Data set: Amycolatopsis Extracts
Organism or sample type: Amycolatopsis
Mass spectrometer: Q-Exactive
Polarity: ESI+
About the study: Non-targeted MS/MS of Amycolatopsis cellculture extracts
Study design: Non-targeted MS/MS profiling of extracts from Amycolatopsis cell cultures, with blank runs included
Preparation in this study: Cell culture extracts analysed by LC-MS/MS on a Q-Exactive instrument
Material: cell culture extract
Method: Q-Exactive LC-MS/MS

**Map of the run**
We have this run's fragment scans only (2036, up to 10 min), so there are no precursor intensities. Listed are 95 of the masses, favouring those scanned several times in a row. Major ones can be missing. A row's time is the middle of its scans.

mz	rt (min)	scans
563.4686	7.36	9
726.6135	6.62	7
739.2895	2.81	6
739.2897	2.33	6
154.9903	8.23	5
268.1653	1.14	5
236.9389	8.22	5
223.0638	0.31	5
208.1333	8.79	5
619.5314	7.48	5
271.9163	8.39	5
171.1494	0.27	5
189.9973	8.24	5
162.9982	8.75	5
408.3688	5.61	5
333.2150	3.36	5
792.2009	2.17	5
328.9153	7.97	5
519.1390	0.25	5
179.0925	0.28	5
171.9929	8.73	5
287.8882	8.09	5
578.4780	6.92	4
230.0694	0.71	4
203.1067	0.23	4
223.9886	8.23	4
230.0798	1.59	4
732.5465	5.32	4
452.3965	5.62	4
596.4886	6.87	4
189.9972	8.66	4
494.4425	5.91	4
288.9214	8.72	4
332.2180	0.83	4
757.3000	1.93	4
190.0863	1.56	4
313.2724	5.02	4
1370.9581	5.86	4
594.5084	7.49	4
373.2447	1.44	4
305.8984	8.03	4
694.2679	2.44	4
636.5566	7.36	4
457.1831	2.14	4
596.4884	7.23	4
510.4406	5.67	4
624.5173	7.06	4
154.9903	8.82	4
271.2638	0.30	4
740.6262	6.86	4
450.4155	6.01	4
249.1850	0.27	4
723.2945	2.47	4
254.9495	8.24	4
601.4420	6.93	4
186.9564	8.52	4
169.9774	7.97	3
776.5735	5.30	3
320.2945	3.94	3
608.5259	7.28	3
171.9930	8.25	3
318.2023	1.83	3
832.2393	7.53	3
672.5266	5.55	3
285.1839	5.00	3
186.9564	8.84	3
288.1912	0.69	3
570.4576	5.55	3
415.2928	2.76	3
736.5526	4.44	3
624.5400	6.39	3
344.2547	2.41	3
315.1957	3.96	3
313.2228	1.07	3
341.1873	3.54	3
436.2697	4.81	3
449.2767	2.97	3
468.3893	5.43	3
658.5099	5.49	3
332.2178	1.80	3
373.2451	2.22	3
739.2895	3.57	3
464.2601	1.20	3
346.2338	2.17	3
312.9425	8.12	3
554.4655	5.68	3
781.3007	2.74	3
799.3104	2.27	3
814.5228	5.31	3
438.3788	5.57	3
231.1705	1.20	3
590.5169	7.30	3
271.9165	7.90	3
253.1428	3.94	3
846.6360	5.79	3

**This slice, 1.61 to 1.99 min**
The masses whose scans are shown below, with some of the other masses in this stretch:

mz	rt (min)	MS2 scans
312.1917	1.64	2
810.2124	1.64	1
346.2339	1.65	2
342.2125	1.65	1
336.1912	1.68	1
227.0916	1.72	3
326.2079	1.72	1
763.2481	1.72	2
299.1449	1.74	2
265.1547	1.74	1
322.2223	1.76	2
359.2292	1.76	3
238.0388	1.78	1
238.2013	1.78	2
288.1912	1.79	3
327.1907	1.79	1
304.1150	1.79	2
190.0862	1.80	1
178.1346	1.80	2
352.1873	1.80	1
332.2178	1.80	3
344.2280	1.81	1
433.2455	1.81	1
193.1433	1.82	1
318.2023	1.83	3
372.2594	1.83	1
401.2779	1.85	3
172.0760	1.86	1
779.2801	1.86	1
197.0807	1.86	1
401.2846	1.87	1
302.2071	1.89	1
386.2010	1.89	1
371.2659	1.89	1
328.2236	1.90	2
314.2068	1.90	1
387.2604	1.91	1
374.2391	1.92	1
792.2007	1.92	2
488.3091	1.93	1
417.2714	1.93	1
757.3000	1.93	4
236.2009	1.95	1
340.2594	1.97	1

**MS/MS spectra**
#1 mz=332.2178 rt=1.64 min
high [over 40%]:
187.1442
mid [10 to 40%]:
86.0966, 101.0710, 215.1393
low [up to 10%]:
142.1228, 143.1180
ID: Ion C15H30N3O5+, likely [M+H]+ of C15H29N3O5; structure open. Confidence 0.99.
Peak formulas, by exact mass:
  86.0966: C5H12N+
  101.0710: C4H9N2O+
  142.1228: C8H16NO+
  143.1180: C7H15N2O+
  187.1442: C9H19N2O2+
  215.1393: C10H19N2O3+
Structure candidates for C15H29N3O5 [M+H]+, most likely first:
  Thr-Leu-Val, CC(C)CC(NC(=O)C(N)C(C)O)C(=O)NC(C(=O)O)C(C)C, p=0.16
  Thr-Ile-Val, CCC(C)C(NC(=O)C(N)C(C)O)C(=O)NC(C(=O)O)C(C)C, p=0.11
  not listed, p=0.73

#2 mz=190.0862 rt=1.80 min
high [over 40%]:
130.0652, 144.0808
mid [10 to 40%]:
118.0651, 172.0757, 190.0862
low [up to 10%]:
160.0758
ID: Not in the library, but it fragments like Indolelactic acid (O=C(O)C(O)Cc1c[nH]c2ccccc12) offset by -15.9949 = -O. So [M+H]+ of C11H11NO2. The formula is firmer than the structure.
Peak formulas, by exact mass:
  118.0651: C8H8N+
  130.0652: C9H8N+
  144.0808: C10H10N+
  160.0758: C10H10NO+
  172.0757: C11H10NO+
  190.0862: C11H12NO2+ precursor

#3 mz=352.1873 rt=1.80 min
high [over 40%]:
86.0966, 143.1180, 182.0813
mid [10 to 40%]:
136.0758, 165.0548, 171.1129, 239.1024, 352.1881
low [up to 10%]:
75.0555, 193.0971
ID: [M+H]+ of C17H25N3O5; a weak lead is Gly-Ile-Tyr, CCC(C)C(NC(=O)CN)C(=O)NC(Cc1ccc(O)cc1)C(=O)O or something close to it. Confidence 0.52.
Peak formulas, by exact mass:
  75.0555: C2H7N2O+
  86.0966: C5H12N+
  136.0758: C8H10NO+
  143.1180: C7H15N2O+
  165.0548: C9H9O3+
  171.1129: C8H15N2O2+
  182.0813: C9H12NO3+
  193.0971: C10H13N2O2+
  239.1024: C11H15N2O4+
  352.1881: C17H26N3O5+ precursor
Structure candidates for C17H25N3O5 [M+H]+, most likely first:
  Gly-Ile-Tyr, CCC(C)C(NC(=O)CN)C(=O)NC(Cc1ccc(O)cc1)C(=O)O, p=0.11
  Gly-Leu-Tyr, CC(C)CC(NC(=O)CN)C(=O)NC(Cc1ccc(O)cc1)C(=O)O, p=0.08
  Leu-Gly-Tyr, CC(C)CC(N)C(=O)NCC(=O)NC(Cc1ccc(O)cc1)C(=O)O, p=0.06
  Ile-Gly-Tyr, CCC(C)C(N)C(=O)NCC(=O)NC(Cc1ccc(O)cc1)C(=O)O, p=0.04
  not listed, p=0.71

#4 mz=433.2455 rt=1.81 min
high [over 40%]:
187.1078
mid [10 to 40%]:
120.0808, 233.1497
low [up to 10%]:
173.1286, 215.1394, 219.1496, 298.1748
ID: Ion C22H33N4O5+, likely [M+H]+ of C22H32N4O5; structure open. Confidence 0.72.
Peak formulas, by exact mass:
  120.0808: C8H10N+
  173.1286: C8H17N2O2+
  187.1078: C8H15N2O3+
  215.1394: C10H19N2O3+
  219.1496: C13H19N2O+
  233.1497: C10H21N2O4+
  298.1748: C14H24N3O4+
Structure candidates for C22H32N4O5 [M+H]+, most likely first:
  CC(NC(=O)C1CCCN1C(=O)C(NC(=O)C(N)Cc1ccccc1)C(C)C)C(=O)O (in silico), p=0.04
  CCCC(NC(=O)C(N)Cc1ccccc1)C(=O)N1CCCC1C(=O)NC(C)C(=O)O (in silico), p=0.03
  CC(NC(=O)C1CCCN1C(=O)C(Cc1ccccc1)NC(=O)C(N)C(C)C)C(=O)O (in silico), p=0.03
  not listed, p=0.90

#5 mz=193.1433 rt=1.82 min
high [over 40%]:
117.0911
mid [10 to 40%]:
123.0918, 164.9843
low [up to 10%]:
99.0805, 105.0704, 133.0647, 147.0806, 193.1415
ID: Ion C9H21O4+, likely [M+H]+ of C9H20O4; structure open. A better scan would help confirm this. Confidence 0.92.
Peak formulas, by exact mass:
  99.0805: C6H11O+
  105.0704: C8H9+
  117.0911: C6H13O2+
  193.1415: C9H21O4+ precursor

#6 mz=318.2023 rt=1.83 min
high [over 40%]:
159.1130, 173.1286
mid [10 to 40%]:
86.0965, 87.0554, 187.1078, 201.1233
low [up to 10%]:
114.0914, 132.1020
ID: Ion C14H28N3O5+, likely [M+H]+ of C14H27N3O5; structure open. Confidence 0.97.
Peak formulas, by exact mass:
  86.0965: C5H12N+
  87.0554: C3H7N2O+
  114.0914: C6H12NO+
  132.1020: C6H14NO2+
  159.1130: C7H15N2O2+
  173.1286: C8H17N2O2+
  187.1078: C8H15N2O3+
  201.1233: C9H17N2O3+
Structure candidates for C14H27N3O5 [M+H]+, most likely first:
  Ser-Val-Leu, CC(C)CC(NC(=O)C(NC(=O)C(N)CO)C(C)C)C(=O)O, p=0.25
  Ser-Val-Ile, CCC(C)C(NC(=O)C(NC(=O)C(N)CO)C(C)C)C(=O)O, p=0.12
  not listed, p=0.63

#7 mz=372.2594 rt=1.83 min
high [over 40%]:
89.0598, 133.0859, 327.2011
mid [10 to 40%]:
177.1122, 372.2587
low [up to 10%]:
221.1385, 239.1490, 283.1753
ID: Ion C16H38NO8+, likely [M+NH4]+ of C16H34O8; structure open. Confidence 0.95.
Peak formulas, by exact mass:
  89.0598: C4H9O2+
  133.0859: C6H13O3+
  177.1122: C8H17O4+
  239.1490: C10H23O6+
  283.1753: C12H27O7+
  327.2011: C14H31O8+
  372.2587: C16H38NO8+ precursor
Structure candidates for C16H34O8 [M+NH4]+, most likely first:
  CCOCCOCCOCCOCCOCCOCCOCCO, p=0.20
  not listed, p=0.80

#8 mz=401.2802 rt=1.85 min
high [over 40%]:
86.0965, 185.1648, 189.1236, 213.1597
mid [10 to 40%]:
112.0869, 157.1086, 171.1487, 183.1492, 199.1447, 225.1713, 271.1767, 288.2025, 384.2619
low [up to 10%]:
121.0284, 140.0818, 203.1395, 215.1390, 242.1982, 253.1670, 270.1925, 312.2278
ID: By mass alone: 140.0818 C6H10N3O+, 112.0869 C5H10N3+, 86.0965 C5H12N+. Often a marker: 86.0965 (leucine or isoleucine immonium); isomers are possible. Formula candidates: C24H37N2O3+ 0.17. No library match.

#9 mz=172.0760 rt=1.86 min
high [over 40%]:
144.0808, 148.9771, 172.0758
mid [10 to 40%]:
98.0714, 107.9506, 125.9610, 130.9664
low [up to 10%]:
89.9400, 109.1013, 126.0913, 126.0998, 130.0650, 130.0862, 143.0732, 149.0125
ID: The ion is C11H10NO+. May be an in-source fragment.

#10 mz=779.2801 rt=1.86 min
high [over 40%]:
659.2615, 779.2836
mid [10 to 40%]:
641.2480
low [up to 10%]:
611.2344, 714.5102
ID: Ion C30H44N8NaO15+, likely [M+Na]+ of C30H44N8O15; structure open. This ion alone may not settle the call. Confidence 0.88.

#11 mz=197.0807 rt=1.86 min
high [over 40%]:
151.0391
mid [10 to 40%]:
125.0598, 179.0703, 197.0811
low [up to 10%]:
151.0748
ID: [M+H]+ of C10H12O4; best candidate, uncertain: beta-Hydroxypropiovanillone, COc1cc(C(=O)CCO)ccc1O. Confidence 0.59.
Peak formulas, by exact mass:
  125.0598: C7H9O2+
  151.0391: C8H7O3+
  151.0748: C9H11O2+
  179.0703: C10H11O3+
  197.0811: C10H13O4+ precursor
Structure candidates for C10H12O4 [M+H]+, most likely first:
  beta-Hydroxypropiovanillone, COc1cc(C(=O)CCO)ccc1O, p=0.59
  3-hydroxy-1-(3-hydroxy-4-methoxyphenyl)propan-1-one, COc1ccc(C(=O)CCO)cc1O, p=0.03
  not listed, p=0.38

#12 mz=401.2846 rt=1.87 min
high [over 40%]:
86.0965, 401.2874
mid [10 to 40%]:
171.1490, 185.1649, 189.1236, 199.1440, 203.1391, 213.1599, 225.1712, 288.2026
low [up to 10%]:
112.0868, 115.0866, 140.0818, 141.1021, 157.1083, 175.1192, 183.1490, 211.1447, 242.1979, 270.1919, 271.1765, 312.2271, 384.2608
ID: By mass alone: 157.1083 C6H13N4O+, 140.0818 C6H10N3O+, 115.0866 C5H11N2O+, 112.0868 C5H10N3+, 86.0965 C5H12N+. Often a marker: 86.0965 (leucine or isoleucine immonium); isomers are possible. No formula scored well. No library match.

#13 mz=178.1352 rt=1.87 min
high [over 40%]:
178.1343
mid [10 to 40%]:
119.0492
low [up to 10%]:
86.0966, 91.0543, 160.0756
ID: By mass alone: 91.0543 C7H7+, 86.0966 C5H12N+. Often a marker: 91.0543 (benzyl or tropylium); isomers are possible. No formula scored well. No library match.

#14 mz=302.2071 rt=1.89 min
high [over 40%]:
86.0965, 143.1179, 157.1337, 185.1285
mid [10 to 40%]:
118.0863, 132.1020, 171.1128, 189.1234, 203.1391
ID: Ion C14H28N3O4+, likely [M+H]+ of C14H27N3O4; structure open. Confidence 0.98.
Peak formulas, by exact mass:
  86.0965: C5H12N+
  118.0863: C5H12NO2+
  132.1020: C6H14NO2+
  143.1179: C7H15N2O+
  157.1337: C8H17N2O+
  171.1128: C8H15N2O2+
  185.1285: C9H17N2O2+
  189.1234: C8H17N2O3+
  203.1391: C9H19N2O3+
Structure candidates for C14H27N3O4 [M+H]+, most likely first:
  Ala-Val-Leu, CC(C)CC(NC(=O)C(NC(=O)C(C)N)C(C)C)C(=O)O, p=0.09
  Ala-Val-Ile, CCC(C)C(NC(=O)C(NC(=O)C(C)N)C(C)C)C(=O)O, p=0.06
  not listed, p=0.85

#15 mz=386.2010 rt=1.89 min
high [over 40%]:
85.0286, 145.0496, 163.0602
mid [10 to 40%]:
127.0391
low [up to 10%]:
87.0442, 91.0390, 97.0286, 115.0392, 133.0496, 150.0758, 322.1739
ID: Best ion formula, uncertain: C15H32NO10+. A better scan would help confirm this. Confidence 0.72.
Peak formulas, by exact mass:
  85.0286: C4H5O2+
  87.0442: C4H7O2+
  91.0390: C3H7O3+
  97.0286: C5H5O2+
  115.0392: C5H7O3+
  127.0391: C6H7O3+
  133.0496: C5H9O4+
  145.0496: C6H9O4+
  150.0758: C5H12NO4+
  163.0602: C6H11O5+
Structure candidates for C15H28O10 [M+NH4]+, most likely first:
  CCCCOC1OC(COC2OCC(O)C(O)C2O)C(O)C(O)C1O (in silico), p=0.04
  CCC(C)OC1OC(COC2OCC(O)C(O)C2O)C(O)C(O)C1O (in silico), p=0.03
  CC(C)COC1OC(COC2OCC(O)C(O)C2O)C(O)C(O)C1O (in silico), p=0.03
  not listed, p=0.90

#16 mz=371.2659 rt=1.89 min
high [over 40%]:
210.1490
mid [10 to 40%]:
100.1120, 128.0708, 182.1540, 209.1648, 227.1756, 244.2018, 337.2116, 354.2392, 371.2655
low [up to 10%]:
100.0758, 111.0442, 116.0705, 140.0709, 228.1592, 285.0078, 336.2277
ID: [M+H]+ of C18H34N4O4, probably N'-[6-[(6-amino-6-oxohexanoyl)amino]hexyl]hexanediamide, NC(=O)CCCCC(=O)NCCCCCCNC(=O)CCCCC(N)=O. Confidence 0.75.
Peak formulas, by exact mass:
  100.0758: C5H10NO+
  100.1120: C6H14N+
  111.0442: C6H7O2+
  116.0705: C5H10NO2+
  128.0708: C6H10NO2+
  140.0709: C7H10NO2+
  182.1540: C11H20NO+
  209.1648: C12H21N2O+
  210.1490: C12H20NO2+
  227.1756: C12H23N2O2+
  228.1592: C12H22NO3+
  244.2018: C12H26N3O2+
  336.2277: C18H30N3O3+
  354.2392: C18H32N3O4+
  371.2655: C18H35N4O4+ precursor
Structure candidates for C18H34N4O4 [M+H]+, most likely first:
  N'-[6-[(6-amino-6-oxohexanoyl)amino]hexyl]hexanediamide, NC(=O)CCCCC(=O)NCCCCCCNC(=O)CCCCC(N)=O, p=0.75
  not listed, p=0.25

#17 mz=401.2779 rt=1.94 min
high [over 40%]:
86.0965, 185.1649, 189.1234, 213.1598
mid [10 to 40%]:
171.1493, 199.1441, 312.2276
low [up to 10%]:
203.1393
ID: Ion C19H37N4O5+, likely [M+H]+ of C19H36N4O5; structure open. Confidence 0.97.
Peak formulas, by exact mass:
  86.0965: C5H12N+
  171.1493: C9H19N2O+
  185.1649: C10H21N2O+
  189.1234: C8H17N2O3+
  199.1441: C10H19N2O2+
  203.1393: C9H19N2O3+
  213.1598: C11H21N2O2+
  312.2276: C16H30N3O3+

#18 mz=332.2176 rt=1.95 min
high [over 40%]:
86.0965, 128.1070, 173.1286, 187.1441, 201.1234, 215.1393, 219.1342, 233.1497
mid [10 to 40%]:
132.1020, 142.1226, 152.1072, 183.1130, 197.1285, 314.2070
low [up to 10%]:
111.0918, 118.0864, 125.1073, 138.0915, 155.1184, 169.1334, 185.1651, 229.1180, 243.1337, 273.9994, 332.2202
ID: Ion C15H30N3O5+, likely [M+H]+ of C15H29N3O5; structure open. Confidence 0.99.
Peak formulas, by exact mass:
  86.0965: C5H12N+
  111.0918: C6H11N2+
  118.0864: C5H12NO2+
  125.1073: C7H13N2+
  128.1070: C7H14NO+
  132.1020: C6H14NO2+
  138.0915: C8H12NO+
  142.1226: C8H16NO+
  152.1072: C9H14NO+
  155.1184: C8H15N2O+
  169.1334: C9H17N2O+
  173.1286: C8H17N2O2+
  183.1130: C9H15N2O2+
  185.1651: C10H21N2O+
  187.1441: C9H19N2O2+
  197.1285: C10H17N2O2+
  201.1234: C9H17N2O3+
  215.1393: C10H19N2O3+
  219.1342: C9H19N2O4+
  229.1180: C10H17N2O4+
  233.1497: C10H21N2O4+
  243.1337: C11H19N2O4+
  314.2070: C15H28N3O4+
  332.2202: C15H30N3O5+ precursor
Structure candidates for C15H29N3O5 [M+H]+, most likely first:
  Val-Thr-Ile, CCC(C)C(NC(=O)C(NC(=O)C(N)C(C)C)C(C)O)C(=O)O, p=0.08
  Val-Thr-Leu, CC(C)CC(NC(=O)C(NC(=O)C(N)C(C)C)C(C)O)C(=O)O, p=0.06
  not listed, p=0.86

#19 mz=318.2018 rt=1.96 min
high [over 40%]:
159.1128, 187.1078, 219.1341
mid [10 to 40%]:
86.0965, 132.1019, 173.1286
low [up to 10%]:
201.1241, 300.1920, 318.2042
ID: Ion C14H28N3O5+, likely [M+H]+ of C14H27N3O5; structure open. Confidence 1.00. Class: Polypeptides.
Peak formulas, by exact mass:
  86.0965: C5H12N+
  132.1019: C6H14NO2+
  159.1128: C7H15N2O2+
  173.1286: C8H17N2O2+
  187.1078: C8H15N2O3+
  201.1241: C9H17N2O3+
  219.1341: C9H19N2O4+
  300.1920: C14H26N3O4+
  318.2042: C14H28N3O5+ precursor

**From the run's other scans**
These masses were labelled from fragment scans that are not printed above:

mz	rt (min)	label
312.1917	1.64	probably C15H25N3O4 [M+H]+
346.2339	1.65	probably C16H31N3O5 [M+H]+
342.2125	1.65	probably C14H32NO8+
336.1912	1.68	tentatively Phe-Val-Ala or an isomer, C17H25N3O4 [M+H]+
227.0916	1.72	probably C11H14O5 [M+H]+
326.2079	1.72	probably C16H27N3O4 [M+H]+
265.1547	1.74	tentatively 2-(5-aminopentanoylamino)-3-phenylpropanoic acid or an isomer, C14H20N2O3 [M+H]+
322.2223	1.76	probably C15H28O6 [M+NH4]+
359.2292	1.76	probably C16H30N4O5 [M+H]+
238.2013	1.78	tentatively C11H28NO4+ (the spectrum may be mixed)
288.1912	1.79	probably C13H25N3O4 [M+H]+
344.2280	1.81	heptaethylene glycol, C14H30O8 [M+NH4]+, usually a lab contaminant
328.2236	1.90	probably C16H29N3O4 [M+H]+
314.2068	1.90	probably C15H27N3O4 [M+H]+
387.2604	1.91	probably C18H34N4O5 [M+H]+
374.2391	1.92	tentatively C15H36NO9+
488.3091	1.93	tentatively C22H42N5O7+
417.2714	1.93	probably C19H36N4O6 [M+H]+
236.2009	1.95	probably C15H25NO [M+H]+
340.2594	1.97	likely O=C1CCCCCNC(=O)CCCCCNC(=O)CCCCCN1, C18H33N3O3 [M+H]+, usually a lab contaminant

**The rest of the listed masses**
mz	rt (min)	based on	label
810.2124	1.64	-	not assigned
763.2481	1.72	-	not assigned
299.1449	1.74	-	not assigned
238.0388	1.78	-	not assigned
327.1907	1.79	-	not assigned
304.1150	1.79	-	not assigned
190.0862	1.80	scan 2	probably C11H11NO2 [M+H]+
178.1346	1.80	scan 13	not assigned
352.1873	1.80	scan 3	tentatively Gly-Ile-Tyr or an isomer, C17H25N3O5 [M+H]+
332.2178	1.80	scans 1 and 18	probably C15H29N3O5 [M+H]+
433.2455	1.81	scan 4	probably C22H32N4O5 [M+H]+
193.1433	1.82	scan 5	probably C9H20O4 [M+H]+
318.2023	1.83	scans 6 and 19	probably C14H27N3O5 [M+H]+
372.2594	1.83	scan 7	probably C16H34O8 [M+NH4]+, in a PEG-type series, so probably a contaminant
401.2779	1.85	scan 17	probably C19H36N4O5 [M+H]+
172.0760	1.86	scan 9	probably C11H10NO+
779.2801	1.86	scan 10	probably C30H44N8O15 [M+Na]+
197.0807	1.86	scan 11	tentatively beta-Hydroxypropiovanillone, C10H12O4 [M+H]+
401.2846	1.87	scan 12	not assigned
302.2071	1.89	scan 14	probably C14H27N3O4 [M+H]+
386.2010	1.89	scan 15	tentatively C15H32NO10+
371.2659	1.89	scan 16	likely N'-[6-[(6-amino-6-oxohexanoyl)amino]hexyl]hexanediamide, C18H34N4O4 [M+H]+, usually a lab contaminant
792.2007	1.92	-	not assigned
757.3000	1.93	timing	probably [M+H]+ of the molecule that gives 779.2801 (C30H44N8O15)

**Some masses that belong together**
- At 1.86 min, 2 masses probably come from one molecule, C30H44N8O15: 779.2801 [M+Na]+ and 757.3000 [M+H]+.